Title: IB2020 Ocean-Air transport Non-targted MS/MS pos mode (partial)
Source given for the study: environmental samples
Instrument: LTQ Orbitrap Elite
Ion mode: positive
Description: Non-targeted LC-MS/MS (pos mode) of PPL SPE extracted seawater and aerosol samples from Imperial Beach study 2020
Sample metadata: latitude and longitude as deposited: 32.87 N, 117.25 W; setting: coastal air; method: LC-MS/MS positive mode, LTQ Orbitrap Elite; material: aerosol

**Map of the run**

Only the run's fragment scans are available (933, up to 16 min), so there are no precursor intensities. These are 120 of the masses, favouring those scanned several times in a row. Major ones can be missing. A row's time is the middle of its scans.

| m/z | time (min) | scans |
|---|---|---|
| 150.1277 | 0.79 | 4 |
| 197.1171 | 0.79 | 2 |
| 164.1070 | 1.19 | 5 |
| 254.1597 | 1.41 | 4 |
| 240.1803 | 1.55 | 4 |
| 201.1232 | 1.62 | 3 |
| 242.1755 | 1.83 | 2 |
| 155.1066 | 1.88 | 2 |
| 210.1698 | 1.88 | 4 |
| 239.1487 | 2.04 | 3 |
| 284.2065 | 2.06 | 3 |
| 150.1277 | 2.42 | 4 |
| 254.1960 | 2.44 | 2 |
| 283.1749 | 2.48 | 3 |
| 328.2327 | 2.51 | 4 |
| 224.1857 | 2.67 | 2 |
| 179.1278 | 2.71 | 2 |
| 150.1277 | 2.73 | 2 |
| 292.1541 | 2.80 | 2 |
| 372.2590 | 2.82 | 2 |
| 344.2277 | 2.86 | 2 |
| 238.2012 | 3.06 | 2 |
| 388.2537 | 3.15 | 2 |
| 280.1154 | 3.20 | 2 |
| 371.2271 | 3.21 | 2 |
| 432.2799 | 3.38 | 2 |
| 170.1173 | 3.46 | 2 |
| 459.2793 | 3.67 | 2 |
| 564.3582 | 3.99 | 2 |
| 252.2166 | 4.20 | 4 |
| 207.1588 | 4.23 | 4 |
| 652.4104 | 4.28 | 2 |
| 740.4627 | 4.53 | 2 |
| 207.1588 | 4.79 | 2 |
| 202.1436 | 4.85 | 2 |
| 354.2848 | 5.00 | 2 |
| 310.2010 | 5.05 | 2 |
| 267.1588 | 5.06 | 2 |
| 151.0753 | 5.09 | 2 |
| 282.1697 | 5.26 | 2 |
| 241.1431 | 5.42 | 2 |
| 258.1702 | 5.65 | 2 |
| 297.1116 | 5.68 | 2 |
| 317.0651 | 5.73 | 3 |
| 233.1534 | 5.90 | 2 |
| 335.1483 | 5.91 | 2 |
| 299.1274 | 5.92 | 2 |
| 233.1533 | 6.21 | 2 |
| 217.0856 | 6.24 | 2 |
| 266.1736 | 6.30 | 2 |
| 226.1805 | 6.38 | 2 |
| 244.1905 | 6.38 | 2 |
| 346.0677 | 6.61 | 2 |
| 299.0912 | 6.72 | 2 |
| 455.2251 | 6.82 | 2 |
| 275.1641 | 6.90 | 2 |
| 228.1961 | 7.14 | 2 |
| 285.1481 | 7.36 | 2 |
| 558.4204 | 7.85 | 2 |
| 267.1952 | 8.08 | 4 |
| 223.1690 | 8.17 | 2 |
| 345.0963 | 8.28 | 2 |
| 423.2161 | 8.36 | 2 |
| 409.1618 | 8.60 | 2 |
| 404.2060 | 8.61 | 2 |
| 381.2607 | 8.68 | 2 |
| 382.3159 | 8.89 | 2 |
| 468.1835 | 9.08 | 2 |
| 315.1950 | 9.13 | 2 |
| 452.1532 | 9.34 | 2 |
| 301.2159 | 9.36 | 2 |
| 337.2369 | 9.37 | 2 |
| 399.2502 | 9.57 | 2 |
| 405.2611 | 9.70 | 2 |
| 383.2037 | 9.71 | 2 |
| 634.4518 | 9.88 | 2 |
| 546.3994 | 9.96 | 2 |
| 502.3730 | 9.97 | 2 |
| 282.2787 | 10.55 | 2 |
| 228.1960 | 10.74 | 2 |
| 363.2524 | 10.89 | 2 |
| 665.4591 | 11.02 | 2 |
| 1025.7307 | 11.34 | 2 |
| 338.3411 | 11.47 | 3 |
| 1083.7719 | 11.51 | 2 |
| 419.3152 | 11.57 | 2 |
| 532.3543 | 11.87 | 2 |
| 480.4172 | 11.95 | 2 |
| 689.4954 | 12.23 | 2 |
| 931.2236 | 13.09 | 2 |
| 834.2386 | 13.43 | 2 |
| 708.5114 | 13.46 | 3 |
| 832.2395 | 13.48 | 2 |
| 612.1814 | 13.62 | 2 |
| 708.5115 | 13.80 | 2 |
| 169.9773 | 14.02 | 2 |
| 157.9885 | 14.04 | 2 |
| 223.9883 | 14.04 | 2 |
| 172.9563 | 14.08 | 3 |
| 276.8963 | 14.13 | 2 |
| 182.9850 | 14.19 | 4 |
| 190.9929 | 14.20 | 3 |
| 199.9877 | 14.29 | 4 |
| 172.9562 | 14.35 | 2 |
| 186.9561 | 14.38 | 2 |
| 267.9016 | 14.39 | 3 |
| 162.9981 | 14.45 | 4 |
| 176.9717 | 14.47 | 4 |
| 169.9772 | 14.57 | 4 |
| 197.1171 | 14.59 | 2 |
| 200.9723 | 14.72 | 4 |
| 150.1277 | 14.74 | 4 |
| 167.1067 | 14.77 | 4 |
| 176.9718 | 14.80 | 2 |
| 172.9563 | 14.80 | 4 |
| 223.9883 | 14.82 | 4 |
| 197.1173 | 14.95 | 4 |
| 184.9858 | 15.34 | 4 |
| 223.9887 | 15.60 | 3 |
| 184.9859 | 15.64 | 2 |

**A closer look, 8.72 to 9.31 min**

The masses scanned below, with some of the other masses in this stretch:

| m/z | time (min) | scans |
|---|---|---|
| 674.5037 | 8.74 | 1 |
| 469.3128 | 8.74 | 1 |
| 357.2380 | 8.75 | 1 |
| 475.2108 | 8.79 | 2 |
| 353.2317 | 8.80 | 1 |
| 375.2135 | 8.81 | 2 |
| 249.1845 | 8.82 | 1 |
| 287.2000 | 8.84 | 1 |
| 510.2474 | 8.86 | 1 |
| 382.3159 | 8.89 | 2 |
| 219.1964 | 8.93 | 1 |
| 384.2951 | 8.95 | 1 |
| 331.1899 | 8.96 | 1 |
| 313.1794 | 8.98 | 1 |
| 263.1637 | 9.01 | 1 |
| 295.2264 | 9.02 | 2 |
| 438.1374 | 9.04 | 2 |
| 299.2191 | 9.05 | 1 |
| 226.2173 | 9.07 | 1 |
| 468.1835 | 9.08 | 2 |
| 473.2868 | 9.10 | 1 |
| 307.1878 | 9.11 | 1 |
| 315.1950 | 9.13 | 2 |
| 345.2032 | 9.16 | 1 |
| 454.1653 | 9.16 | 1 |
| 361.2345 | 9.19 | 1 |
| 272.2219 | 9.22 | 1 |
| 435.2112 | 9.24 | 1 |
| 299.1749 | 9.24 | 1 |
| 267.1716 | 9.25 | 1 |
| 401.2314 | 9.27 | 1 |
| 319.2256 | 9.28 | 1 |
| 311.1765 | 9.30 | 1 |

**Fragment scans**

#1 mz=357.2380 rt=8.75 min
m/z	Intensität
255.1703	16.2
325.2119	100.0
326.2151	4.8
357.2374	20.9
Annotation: Ion formula C18H33N2O5+; adduct and structure open.
Peak assignments:
- 255.1703: C13H23N2O3+
- 325.2119: C17H29N2O4+ (loss of CH4O)
- 357.2374: precursor

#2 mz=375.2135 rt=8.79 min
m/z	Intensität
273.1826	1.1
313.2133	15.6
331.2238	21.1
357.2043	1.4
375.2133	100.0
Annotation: Ion C20H32NaO5+, likely [M+Na]+ of C20H32O5; structure open.
Peak assignments:
- 273.1826: C16H26NaO2+
- 313.2133: C19H30NaO2+ (loss of CH2O3)
- 331.2238: C19H32NaO3+ (loss of CO2)
- 375.2133: precursor

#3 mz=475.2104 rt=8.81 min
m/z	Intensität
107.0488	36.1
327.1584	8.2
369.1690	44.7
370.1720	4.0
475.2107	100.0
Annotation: Fragments with one fitting formula: 107.0488 C7H7O+. Ranked ion formulas (unconfirmed): C21H35N2O8S+ 0.21.

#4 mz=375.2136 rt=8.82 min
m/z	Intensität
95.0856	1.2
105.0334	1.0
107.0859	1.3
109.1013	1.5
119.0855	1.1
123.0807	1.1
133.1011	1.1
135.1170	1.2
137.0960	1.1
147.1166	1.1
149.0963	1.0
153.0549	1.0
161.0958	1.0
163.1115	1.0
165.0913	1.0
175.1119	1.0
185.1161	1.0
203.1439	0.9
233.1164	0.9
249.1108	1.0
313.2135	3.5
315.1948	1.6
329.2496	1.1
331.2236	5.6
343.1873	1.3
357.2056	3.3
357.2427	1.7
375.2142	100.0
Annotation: Ion C20H32NaO5+, likely [M+Na]+ of C20H32O5; structure open.
Peak assignments:
- 95.0856: C7H11+
- 105.0334: C7H5O+
- 107.0859: C8H11+
- 109.1013: C8H13+
- 119.0855: C9H11+
- 123.0807: C8H11O+
- 133.1011: C10H13+
- 135.1170: C10H15+
- 137.0960: C9H13O+
- 147.1166: C11H15+
- 149.0963: C10H13O+
- 153.0549: C8H9O3+
- 161.0958: C11H13O+
- 163.1115: C11H15O+
- 165.0913: C10H13O2+
- 175.1119: C12H15O+
- 185.1161: C10H17O3+
- 233.1164: C14H17O3+
- 249.1108: C14H17O4+
- 313.2135: C19H30NaO2+ (loss of CH2O3)
- 315.1948: C20H27O3+
- 331.2236: C19H32NaO3+ (loss of CO2)
- 343.1873: C19H28NaO4+ (loss of CH4O)
- 375.2142: precursor

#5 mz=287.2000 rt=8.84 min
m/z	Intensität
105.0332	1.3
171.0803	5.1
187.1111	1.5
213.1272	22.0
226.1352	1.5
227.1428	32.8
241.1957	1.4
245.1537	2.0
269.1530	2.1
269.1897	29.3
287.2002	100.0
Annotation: Ion C19H27O2+, likely [M+H]+ of C19H26O2; structure open. Likely class: Prenol lipids.
Chance of each structure for C19H26O2 [M+H]+:
- 0.40 19-Nor-4-hydroxyabieta-8,11,13-trien-7-one, CC(C)c1ccc2c(c1)C(=O)CC1C(C)(O)CCCC21C
- 0.10 1,12-dihydroxy-20-norabieta-5(10),8,11,13-tetraene, CC(C)c1cc2c(cc1O)C1=C(CC2)C(C)(C)CCC1O
- 0.06 COc1cc2c(cc1C(C)C)C=C1C(C)(O)CCCC12C
- 0.44 none of these
Peak assignments:
- 105.0332: C7H5O+
- 171.0803: C12H11O+
- 187.1111: C13H15O+
- 213.1272: C15H17O+ (loss of C4H10O)
- 227.1428: C16H19O+ (loss of C3H8O)
- 241.1957: C18H25+ (loss of CH2O2)
- 245.1537: C16H21O2+ (loss of C3H6)
- 269.1897: C19H25O+ (loss of H2O)
- 287.2002: precursor

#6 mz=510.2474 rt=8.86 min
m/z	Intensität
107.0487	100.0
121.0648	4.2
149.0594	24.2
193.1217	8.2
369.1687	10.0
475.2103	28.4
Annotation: Losses from the precursor: H2O + NH3 to 475.2103. Fragments with one fitting formula: 107.0487 C7H7O+.

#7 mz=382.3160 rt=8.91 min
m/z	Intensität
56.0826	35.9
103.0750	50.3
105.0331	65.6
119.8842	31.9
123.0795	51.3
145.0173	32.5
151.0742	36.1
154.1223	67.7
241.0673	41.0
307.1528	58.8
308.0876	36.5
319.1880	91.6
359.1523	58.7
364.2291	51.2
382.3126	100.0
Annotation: Best ion formula, uncertain: C19H44NO6+. Another ion of the same compound would help confirm this.

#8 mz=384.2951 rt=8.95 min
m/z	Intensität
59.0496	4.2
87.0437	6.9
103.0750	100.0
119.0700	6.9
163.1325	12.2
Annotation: Ion C18H42NO7+, likely [M+NH4]+ of C18H38O7; structure open. Likely class: Organooxygen compounds.
Chance of each structure for C18H38O7 [M+NH4]+:
- 0.21 CCCCOCCOCCOCOCOCCOCCOCCCC (in silico)
- 0.79 none of these
Peak assignments:
- 59.0496: C3H7O+
- 87.0437: C4H7O2+
- 103.0750: C5H11O2+
- 119.0700: C5H11O3+
- 163.1325: C8H19O3+

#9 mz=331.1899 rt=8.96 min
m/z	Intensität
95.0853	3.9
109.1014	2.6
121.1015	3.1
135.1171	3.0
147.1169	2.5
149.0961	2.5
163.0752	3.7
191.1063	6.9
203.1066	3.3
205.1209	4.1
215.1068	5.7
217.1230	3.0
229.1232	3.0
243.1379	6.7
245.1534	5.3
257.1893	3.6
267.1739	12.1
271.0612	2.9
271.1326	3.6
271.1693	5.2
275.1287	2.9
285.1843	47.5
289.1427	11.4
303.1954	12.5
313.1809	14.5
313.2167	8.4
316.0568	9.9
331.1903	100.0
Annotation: [M+H]+ of C20H26O4; a weak lead is Carnosol, CC(C)c1cc2c(c(O)c1O)C13CCCC(C)(C)C1CC2OC3=O or something close to it. Likely class: Prenol lipids.
Chance of each structure for C20H26O4 [M+H]+:
- 0.49 Carnosol, CC(C)c1cc2c(c(O)c1O)C13CCCC(C)(C)C1CC2OC3=O
- 0.06 CC(C)c1cc(O)c2c(c1O)C1CC3C(C)(C)CCCC23C(=O)O1
- 0.05 CC(C)c1cc2c(c(O)c1O)C1C3CCC(C)(C)C1CC2OC3=O
- 0.04 CC(C)c1cc2c(c(O)c1O)C1(C(=O)O)CCCC3(C)CC31CC2
- 0.36 none of these
Peak assignments:
- 95.0853: C7H11+
- 109.1014: C8H13+
- 121.1015: C9H13+
- 135.1171: C10H15+
- 147.1169: C11H15+
- 149.0961: C10H13O+
- 163.0752: C10H11O2+
- 191.1063: C12H15O2+
- 203.1066: C13H15O2+
- 215.1068: C14H15O2+
- 217.1230: C14H17O2+
- 243.1379: C16H19O2+ (loss of C4H8O2)
- 245.1534: C16H21O2+ (loss of C4H6O2)
- 257.1893: C18H25O+ (loss of C2H2O3)
- 267.1739: C19H23O+ (loss of CH2O2 + H2O)
- 271.1326: C17H19O3+ (loss of C3H8O)
- 271.1693: C18H23O2+ (loss of C2H4O2)
- 285.1843: C19H25O2+ (loss of CH2O2)
- 289.1427: C17H21O4+ (loss of C3H6)
- 303.1954: C19H27O3+ (loss of CO)
- 331.1903: precursor

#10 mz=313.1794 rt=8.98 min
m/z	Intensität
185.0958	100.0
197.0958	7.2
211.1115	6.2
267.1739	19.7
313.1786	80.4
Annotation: Appears at about the same time as scan 9, and the two masses fit one molecule, C20H26O4, as [M+H]+ there and [M+H-H2O]+ here. So this ion is probably C20H25O3+.
Peak assignments:
- 185.0958: C13H13O+
- 197.0958: C14H13O+
- 211.1115: C15H15O+
- 267.1739: C19H23O+ (loss of CH2O2)
- 313.1786: precursor

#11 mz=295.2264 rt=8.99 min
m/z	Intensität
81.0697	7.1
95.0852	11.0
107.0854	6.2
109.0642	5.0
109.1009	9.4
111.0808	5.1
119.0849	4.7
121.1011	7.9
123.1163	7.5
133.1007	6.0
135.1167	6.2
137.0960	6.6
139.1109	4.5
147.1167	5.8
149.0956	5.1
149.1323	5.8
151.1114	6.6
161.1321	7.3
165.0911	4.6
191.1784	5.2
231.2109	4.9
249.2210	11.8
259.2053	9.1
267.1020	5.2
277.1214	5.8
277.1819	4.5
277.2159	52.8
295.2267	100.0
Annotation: Ion C18H31O3+, likely [M+H]+ of C18H30O3; structure open.
Chance of each structure for C18H30O3 [M+H]+:
- 0.08 13-(3-oxocyclopenten-1-yl)tridecanoic acid, O=C(O)CCCCCCCCCCCCC1=CC(=O)CC1
- 0.04 CCCCCC1=C(CCCCCCCC(=O)O)CCC1=O (in silico)
- 0.04 8-((1R,5S)-2-oxo-5-pentylcyclopent-3-en-1-yl)octanoic acid, CCCCCC1C=CC(=O)C1CCCCCCCC(=O)O
- 0.84 none of these
Peak assignments:
- 81.0697: C6H9+
- 95.0852: C7H11+
- 107.0854: C8H11+
- 109.0642: C7H9O+
- 109.1009: C8H13+
- 111.0808: C7H11O+
- 119.0849: C9H11+
- 121.1011: C9H13+
- 123.1163: C9H15+
- 133.1007: C10H13+
- 135.1167: C10H15+
- 137.0960: C9H13O+
- 139.1109: C9H15O+
- 147.1167: C11H15+
- 149.0956: C10H13O+
- 149.1323: C11H17+
- 151.1114: C10H15O+
- 161.1321: C12H17+
- 165.0911: C10H13O2+
- 191.1784: C14H23+
- 231.2109: C17H27+ (loss of CH2O2 + H2O)
- 249.2210: C17H29O+ (loss of CH2O2)
- 259.2053: C18H27O+ (loss of 2 H2O)
- 277.2159: C18H29O2+ (loss of H2O)
- 295.2267: precursor

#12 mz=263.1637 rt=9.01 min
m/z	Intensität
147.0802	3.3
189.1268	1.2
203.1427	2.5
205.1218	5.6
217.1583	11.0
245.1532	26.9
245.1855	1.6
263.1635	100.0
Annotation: Ion formula C16H23O3+; adduct and structure open.
Peak assignments:
- 147.0802: C10H11O+
- 189.1268: C13H17O+ (loss of C3H6O2)
- 203.1427: C14H19O+ (loss of C2H4O2)
- 205.1218: C13H17O2+ (loss of C3H6O)
- 217.1583: C15H21O+ (loss of CH2O2)
- 245.1532: C16H21O2+ (loss of H2O)
- 263.1635: precursor

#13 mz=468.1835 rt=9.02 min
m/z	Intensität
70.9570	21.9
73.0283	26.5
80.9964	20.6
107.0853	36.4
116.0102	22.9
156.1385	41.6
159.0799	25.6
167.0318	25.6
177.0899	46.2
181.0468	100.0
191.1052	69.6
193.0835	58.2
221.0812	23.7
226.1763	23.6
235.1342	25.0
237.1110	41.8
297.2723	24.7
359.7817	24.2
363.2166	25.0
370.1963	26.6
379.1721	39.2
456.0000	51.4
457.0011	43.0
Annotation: Fragments with one fitting formula: 159.0799 C11H11O+, 156.1385 C9H18NO+, 107.0853 C8H11+, 73.0283 C3H5O2+.

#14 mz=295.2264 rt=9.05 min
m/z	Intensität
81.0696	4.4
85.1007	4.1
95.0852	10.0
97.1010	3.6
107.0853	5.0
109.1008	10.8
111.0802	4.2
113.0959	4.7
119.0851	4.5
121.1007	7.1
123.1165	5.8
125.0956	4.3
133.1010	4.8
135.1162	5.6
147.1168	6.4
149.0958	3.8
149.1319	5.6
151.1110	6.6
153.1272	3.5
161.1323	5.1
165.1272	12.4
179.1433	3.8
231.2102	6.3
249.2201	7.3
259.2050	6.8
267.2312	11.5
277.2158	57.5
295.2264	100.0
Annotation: Ion formula C18H31O3+; adduct and structure open.
Chance of each structure for C18H30O3 [M+H]+:
- 0.19 8-(5-hexylfuran-2-yl)octanoic acid, CCCCCCc1ccc(CCCCCCCC(=O)O)o1
- 0.81 none of these
Peak assignments:
- 81.0696: C6H9+
- 85.1007: C6H13+
- 95.0852: C7H11+
- 97.1010: C7H13+
- 107.0853: C8H11+
- 109.1008: C8H13+
- 111.0802: C7H11O+
- 113.0959: C7H13O+
- 119.0851: C9H11+
- 121.1007: C9H13+
- 123.1165: C9H15+
- 125.0956: C8H13O+
- 133.1010: C10H13+
- 135.1162: C10H15+
- 147.1168: C11H15+
- 149.0958: C10H13O+
- 149.1319: C11H17+
- 151.1110: C10H15O+
- 153.1272: C10H17O+
- 161.1323: C12H17+
- 165.1272: C11H17O+
- 179.1433: C12H19O+
- 231.2102: C17H27+ (loss of CH2O2 + H2O)
- 249.2201: C17H29O+ (loss of CH2O2)
- 259.2050: C18H27O+ (loss of 2 H2O)
- 267.2312: C17H31O2+ (loss of CO)
- 277.2158: C18H29O2+ (loss of H2O)
- 295.2264: precursor

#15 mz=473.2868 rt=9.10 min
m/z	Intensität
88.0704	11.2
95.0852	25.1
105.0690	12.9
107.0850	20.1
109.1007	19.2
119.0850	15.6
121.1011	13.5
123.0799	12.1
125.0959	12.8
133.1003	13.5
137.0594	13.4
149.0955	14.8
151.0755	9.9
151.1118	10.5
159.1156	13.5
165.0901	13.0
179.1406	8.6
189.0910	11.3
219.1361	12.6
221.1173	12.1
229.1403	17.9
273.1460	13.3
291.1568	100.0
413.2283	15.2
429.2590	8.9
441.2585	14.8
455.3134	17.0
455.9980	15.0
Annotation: Fragments with one fitting formula: 151.1118 C10H15O+, 151.0755 C9H11O2+, 149.0955 C10H13O+, 125.0959 C8H13O+, 123.0799 C8H11O+, 121.1011 C9H13+, 119.0850 C9H11+, 109.1007 C8H13+, 107.0850 C8H11+, 95.0852 C7H11+.

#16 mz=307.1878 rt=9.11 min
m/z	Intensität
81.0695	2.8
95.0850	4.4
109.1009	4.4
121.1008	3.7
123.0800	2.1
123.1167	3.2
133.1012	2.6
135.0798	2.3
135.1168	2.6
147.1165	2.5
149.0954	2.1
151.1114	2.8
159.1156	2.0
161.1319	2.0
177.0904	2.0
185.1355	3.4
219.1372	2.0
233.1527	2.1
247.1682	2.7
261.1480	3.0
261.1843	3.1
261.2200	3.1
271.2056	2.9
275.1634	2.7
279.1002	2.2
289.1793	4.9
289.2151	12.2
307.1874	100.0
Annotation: Ion formula C16H28NaO4+; adduct and structure open. Another ion of the same compound would help confirm this.
Peak assignments:
- 81.0695: C6H9+
- 95.0850: C7H11+
- 109.1009: C8H13+
- 121.1008: C9H13+
- 123.0800: C8H11O+
- 123.1167: C9H15+
- 133.1012: C10H13+
- 135.0798: C9H11O+
- 135.1168: C10H15+
- 147.1165: C11H15+
- 149.0954: C10H13O+
- 151.1114: C10H15O+
- 159.1156: C12H15+
- 161.1319: C12H17+
- 219.1372: C14H19O2+
- 233.1527: C15H21O2+
- 247.1682: C16H23O2+
- 307.1874: precursor

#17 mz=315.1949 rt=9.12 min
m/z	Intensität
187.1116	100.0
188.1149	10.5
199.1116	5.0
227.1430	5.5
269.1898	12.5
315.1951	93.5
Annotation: Neutral formula C20H26O3 ([M+H]+); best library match 1,4a-dimethyl-9-oxo-7-propan-2-yl-3,4,10,10a-tetrahydro-2H-phenanthrene-1-carboxylic acid, SMILES CC(C)c1ccc2c(c1)C(=O)CC1C(C)(C(=O)O)CCCC21C. Compound class: Prenol lipids.
Peak assignments:
- 187.1116: C13H15O+
- 199.1116: C14H15O+
- 227.1430: C16H19O+ (loss of C4H8O2)
- 269.1898: C19H25O+ (loss of CH2O2)
- 315.1951: precursor

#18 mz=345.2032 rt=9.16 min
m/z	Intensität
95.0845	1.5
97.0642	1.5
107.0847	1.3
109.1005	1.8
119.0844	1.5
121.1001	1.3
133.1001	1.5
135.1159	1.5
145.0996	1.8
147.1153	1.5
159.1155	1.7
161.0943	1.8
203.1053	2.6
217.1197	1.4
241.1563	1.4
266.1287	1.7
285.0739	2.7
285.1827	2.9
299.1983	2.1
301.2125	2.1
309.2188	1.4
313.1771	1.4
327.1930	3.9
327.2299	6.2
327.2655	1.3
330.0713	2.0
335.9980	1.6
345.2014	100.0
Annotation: Best ion formula, uncertain: C19H30NaO4+.
Peak assignments:
- 95.0845: C7H11+
- 97.0642: C6H9O+
- 107.0847: C8H11+
- 109.1005: C8H13+
- 119.0844: C9H11+
- 121.1001: C9H13+
- 133.1001: C10H13+
- 135.1159: C10H15+
- 161.0943: C9H14NaO+
- 217.1197: C12H18NaO2+
- 241.1563: C15H22NaO+
- 285.1827: C17H26NaO2+ (loss of C2H4O2)
- 299.1983: C18H28NaO2+ (loss of CH2O2)
- 301.2125: C18H30NaO2+ (loss of CO2)
- 313.1771: C18H26NaO3+ (loss of CH4O)
- 327.1930: C19H28NaO3+ (loss of H2O)
- 345.2014: precursor

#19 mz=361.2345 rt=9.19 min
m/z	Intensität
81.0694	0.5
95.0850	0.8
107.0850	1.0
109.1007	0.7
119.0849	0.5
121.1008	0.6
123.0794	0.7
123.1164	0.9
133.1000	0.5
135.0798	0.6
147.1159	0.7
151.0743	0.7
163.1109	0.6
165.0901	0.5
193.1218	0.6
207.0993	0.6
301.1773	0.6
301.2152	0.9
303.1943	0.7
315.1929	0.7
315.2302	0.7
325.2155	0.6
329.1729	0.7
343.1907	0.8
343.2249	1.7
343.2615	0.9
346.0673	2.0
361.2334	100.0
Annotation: Ion C20H34NaO4+, likely [M+Na]+ of C20H34O4; structure open.
Peak assignments:
- 81.0694: C6H9+
- 95.0850: C7H11+
- 107.0850: C8H11+
- 109.1007: C8H13+
- 119.0849: C9H11+
- 121.1008: C9H13+
- 123.0794: C8H11O+
- 123.1164: C9H15+
- 135.0798: C9H11O+
- 147.1159: C11H15+
- 151.0743: C9H11O2+
- 163.1109: C11H15O+
- 165.0901: C10H13O2+
- 193.1218: C12H17O2+
- 207.0993: C10H16NaO3+
- 301.1773: C17H26NaO3+ (loss of C3H8O)
- 301.2152: C20H29O2+
- 315.1929: C18H28NaO3+ (loss of C2H6O)
- 343.2249: C20H32NaO3+ (loss of H2O)
- 361.2334: precursor

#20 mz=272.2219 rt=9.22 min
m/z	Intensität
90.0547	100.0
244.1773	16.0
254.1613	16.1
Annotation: [M+H]+ of C15H29NO3; a weak lead is N-Dodecanoyl-N-methylglycine, CCCCCCCCCCCC(=O)N(C)CC(=O)O or something close to it. Likely class: Carboxylic acids and derivatives.
Chance of each structure for C15H29NO3 [M+H]+:
- 0.41 N-Dodecanoyl-N-methylglycine, CCCCCCCCCCCC(=O)N(C)CC(=O)O
- 0.08 2-(dodecanoylamino)propanoic acid, CCCCCCCCCCCC(=O)NC(C)C(=O)O
- 0.51 none of these
Peak assignments:
- 90.0547: C3H8NO2+

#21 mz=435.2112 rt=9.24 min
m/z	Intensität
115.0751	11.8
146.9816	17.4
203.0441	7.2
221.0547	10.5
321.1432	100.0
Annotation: Ion C18H37NaO8P+, likely [M+Na]+ of C18H37O8P; structure open. Likely class: Organic phosphoric acids and derivatives.
Chance of each structure for C18H37O8P [M+Na]+:
- 0.11 bis(2-butoxyethyl) 2-(4-oxobutoxy)ethyl phosphate, CCCCOCCOP(=O)(OCCOCCCC)OCCOCCCC=O
- 0.08 CCCCOCCOP(=O)(OCCOCCCC)OCCOC(=O)CCC (in silico)
- 0.03 CCCCOCCOP(=O)(OCCOCCCC)OCCOC(=O)C(C)C (in silico)
- 0.78 none of these
Peak assignments:
- 115.0751: C6H11O2+
- 146.9816: C2H5NaO4P+
- 203.0441: C6H13NaO4P+
- 221.0547: C6H15NaO5P+
- 321.1432: C12H27NaO6P+

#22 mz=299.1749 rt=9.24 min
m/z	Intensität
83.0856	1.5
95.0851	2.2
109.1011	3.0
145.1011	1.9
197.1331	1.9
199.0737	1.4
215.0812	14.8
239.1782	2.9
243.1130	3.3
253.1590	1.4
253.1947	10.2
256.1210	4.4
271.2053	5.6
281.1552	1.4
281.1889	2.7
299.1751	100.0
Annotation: Ion formula C18H23N2O2+; adduct and structure open.
Peak assignments:
- 83.0856: C6H11+
- 95.0851: C7H11+
- 109.1011: C8H13+
- 145.1011: C11H13+
- 197.1331: C15H17+
- 215.0812: C12H11N2O2+ (loss of C6H12)
- 243.1130: C14H15N2O2+ (loss of C4H8)
- 256.1210: C15H16N2O2+•
- 299.1751: precursor

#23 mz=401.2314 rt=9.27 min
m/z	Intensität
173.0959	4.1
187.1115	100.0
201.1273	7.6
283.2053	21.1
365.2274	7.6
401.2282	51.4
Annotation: [M+H]+ of C24H32O5; a weak lead is Abiesadine q, CC(C)c1ccc2c(c1)C(=O)CC1C(C)(COC(=O)CCC(=O)O)CCCC21C or something close to it. Likely class: Prenol lipids.
Chance of each structure for C24H32O5 [M+H]+:
- 0.44 Abiesadine q, CC(C)c1ccc2c(c1)C(=O)CC1C(C)(COC(=O)CCC(=O)O)CCCC21C
- 0.04 COC(=O)CC(=O)OCC1(C)CCCC2(C)c3ccc(C(C)C)cc3C(=O)CC12 (in silico)
- 0.52 none of these
Peak assignments:
- 173.0959: C12H13O+
- 187.1115: C13H15O+
- 201.1273: C14H17O+
- 283.2053: C20H27O+
- 401.2282: precursor

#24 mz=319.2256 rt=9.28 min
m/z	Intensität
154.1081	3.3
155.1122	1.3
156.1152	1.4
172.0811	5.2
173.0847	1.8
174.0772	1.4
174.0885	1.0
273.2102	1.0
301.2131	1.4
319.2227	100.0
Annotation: Fragments with one fitting formula: 174.0772 C8H8N5+.

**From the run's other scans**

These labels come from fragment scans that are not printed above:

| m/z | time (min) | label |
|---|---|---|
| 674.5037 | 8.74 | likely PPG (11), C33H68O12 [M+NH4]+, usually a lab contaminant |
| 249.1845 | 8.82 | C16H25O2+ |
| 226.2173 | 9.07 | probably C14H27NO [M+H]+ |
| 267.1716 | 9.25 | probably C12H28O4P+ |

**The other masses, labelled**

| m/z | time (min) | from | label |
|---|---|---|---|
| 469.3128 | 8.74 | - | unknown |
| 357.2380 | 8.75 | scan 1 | C18H33N2O5+ |
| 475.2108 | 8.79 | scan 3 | unknown |
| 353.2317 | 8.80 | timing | probably [M+H]+ of the molecule that gives 375.2135 (C20H32O5) |
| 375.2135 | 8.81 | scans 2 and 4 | probably C20H32O5 [M+Na]+ |
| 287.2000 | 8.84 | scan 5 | probably C19H26O2 [M+H]+ |
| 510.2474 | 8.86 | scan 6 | unknown |
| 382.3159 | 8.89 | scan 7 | tentatively C19H44NO6+ |
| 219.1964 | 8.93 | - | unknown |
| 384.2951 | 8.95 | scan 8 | probably C18H38O7 [M+NH4]+ |
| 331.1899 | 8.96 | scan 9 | tentatively Carnosol or an isomer, C20H26O4 [M+H]+ |
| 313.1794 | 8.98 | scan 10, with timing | probably [M+H-H2O]+ of the molecule that gives 331.1899 (tentatively Carnosol or an isomer) |
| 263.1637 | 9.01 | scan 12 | C16H23O3+ |
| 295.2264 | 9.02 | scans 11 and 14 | probably C18H30O3 [M+H]+ |
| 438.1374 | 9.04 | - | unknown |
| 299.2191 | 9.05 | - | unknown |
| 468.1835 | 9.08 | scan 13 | unknown |
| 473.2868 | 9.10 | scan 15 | unknown |
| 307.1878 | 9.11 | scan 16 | probably C16H28NaO4+ |
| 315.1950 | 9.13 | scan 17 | putatively 1,4a-dimethyl-9-oxo-7-propan-2-yl-3,4,10,10a-tetrahydro-2H-phenanthrene-1-carboxylic acid, C20H26O3 [M+H]+ |
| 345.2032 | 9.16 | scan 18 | tentatively C19H30NaO4+ |
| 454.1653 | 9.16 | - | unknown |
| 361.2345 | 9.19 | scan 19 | probably C20H34O4 [M+Na]+ |
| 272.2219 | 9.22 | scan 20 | tentatively N-Dodecanoyl-N-methylglycine or an isomer, C15H29NO3 [M+H]+, usually a lab contaminant |
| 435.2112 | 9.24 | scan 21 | probably C18H37O8P [M+Na]+ |
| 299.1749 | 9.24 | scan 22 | C18H23N2O2+ |
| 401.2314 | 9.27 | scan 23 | tentatively Abiesadine q or an isomer, C24H32O5 [M+H]+ |
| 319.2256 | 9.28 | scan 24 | unknown |
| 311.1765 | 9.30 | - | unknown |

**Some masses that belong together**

- At 8.81 min, 2 masses probably come from one molecule, C20H32O5: 375.2135 [M+Na]+ and 353.2317 [M+H]+.
- At 8.96 min, 2 masses probably come from one molecule, tentatively Carnosol or an isomer (C20H26O4): 331.1899 [M+H]+ and 313.1794 [M+H-H2O]+.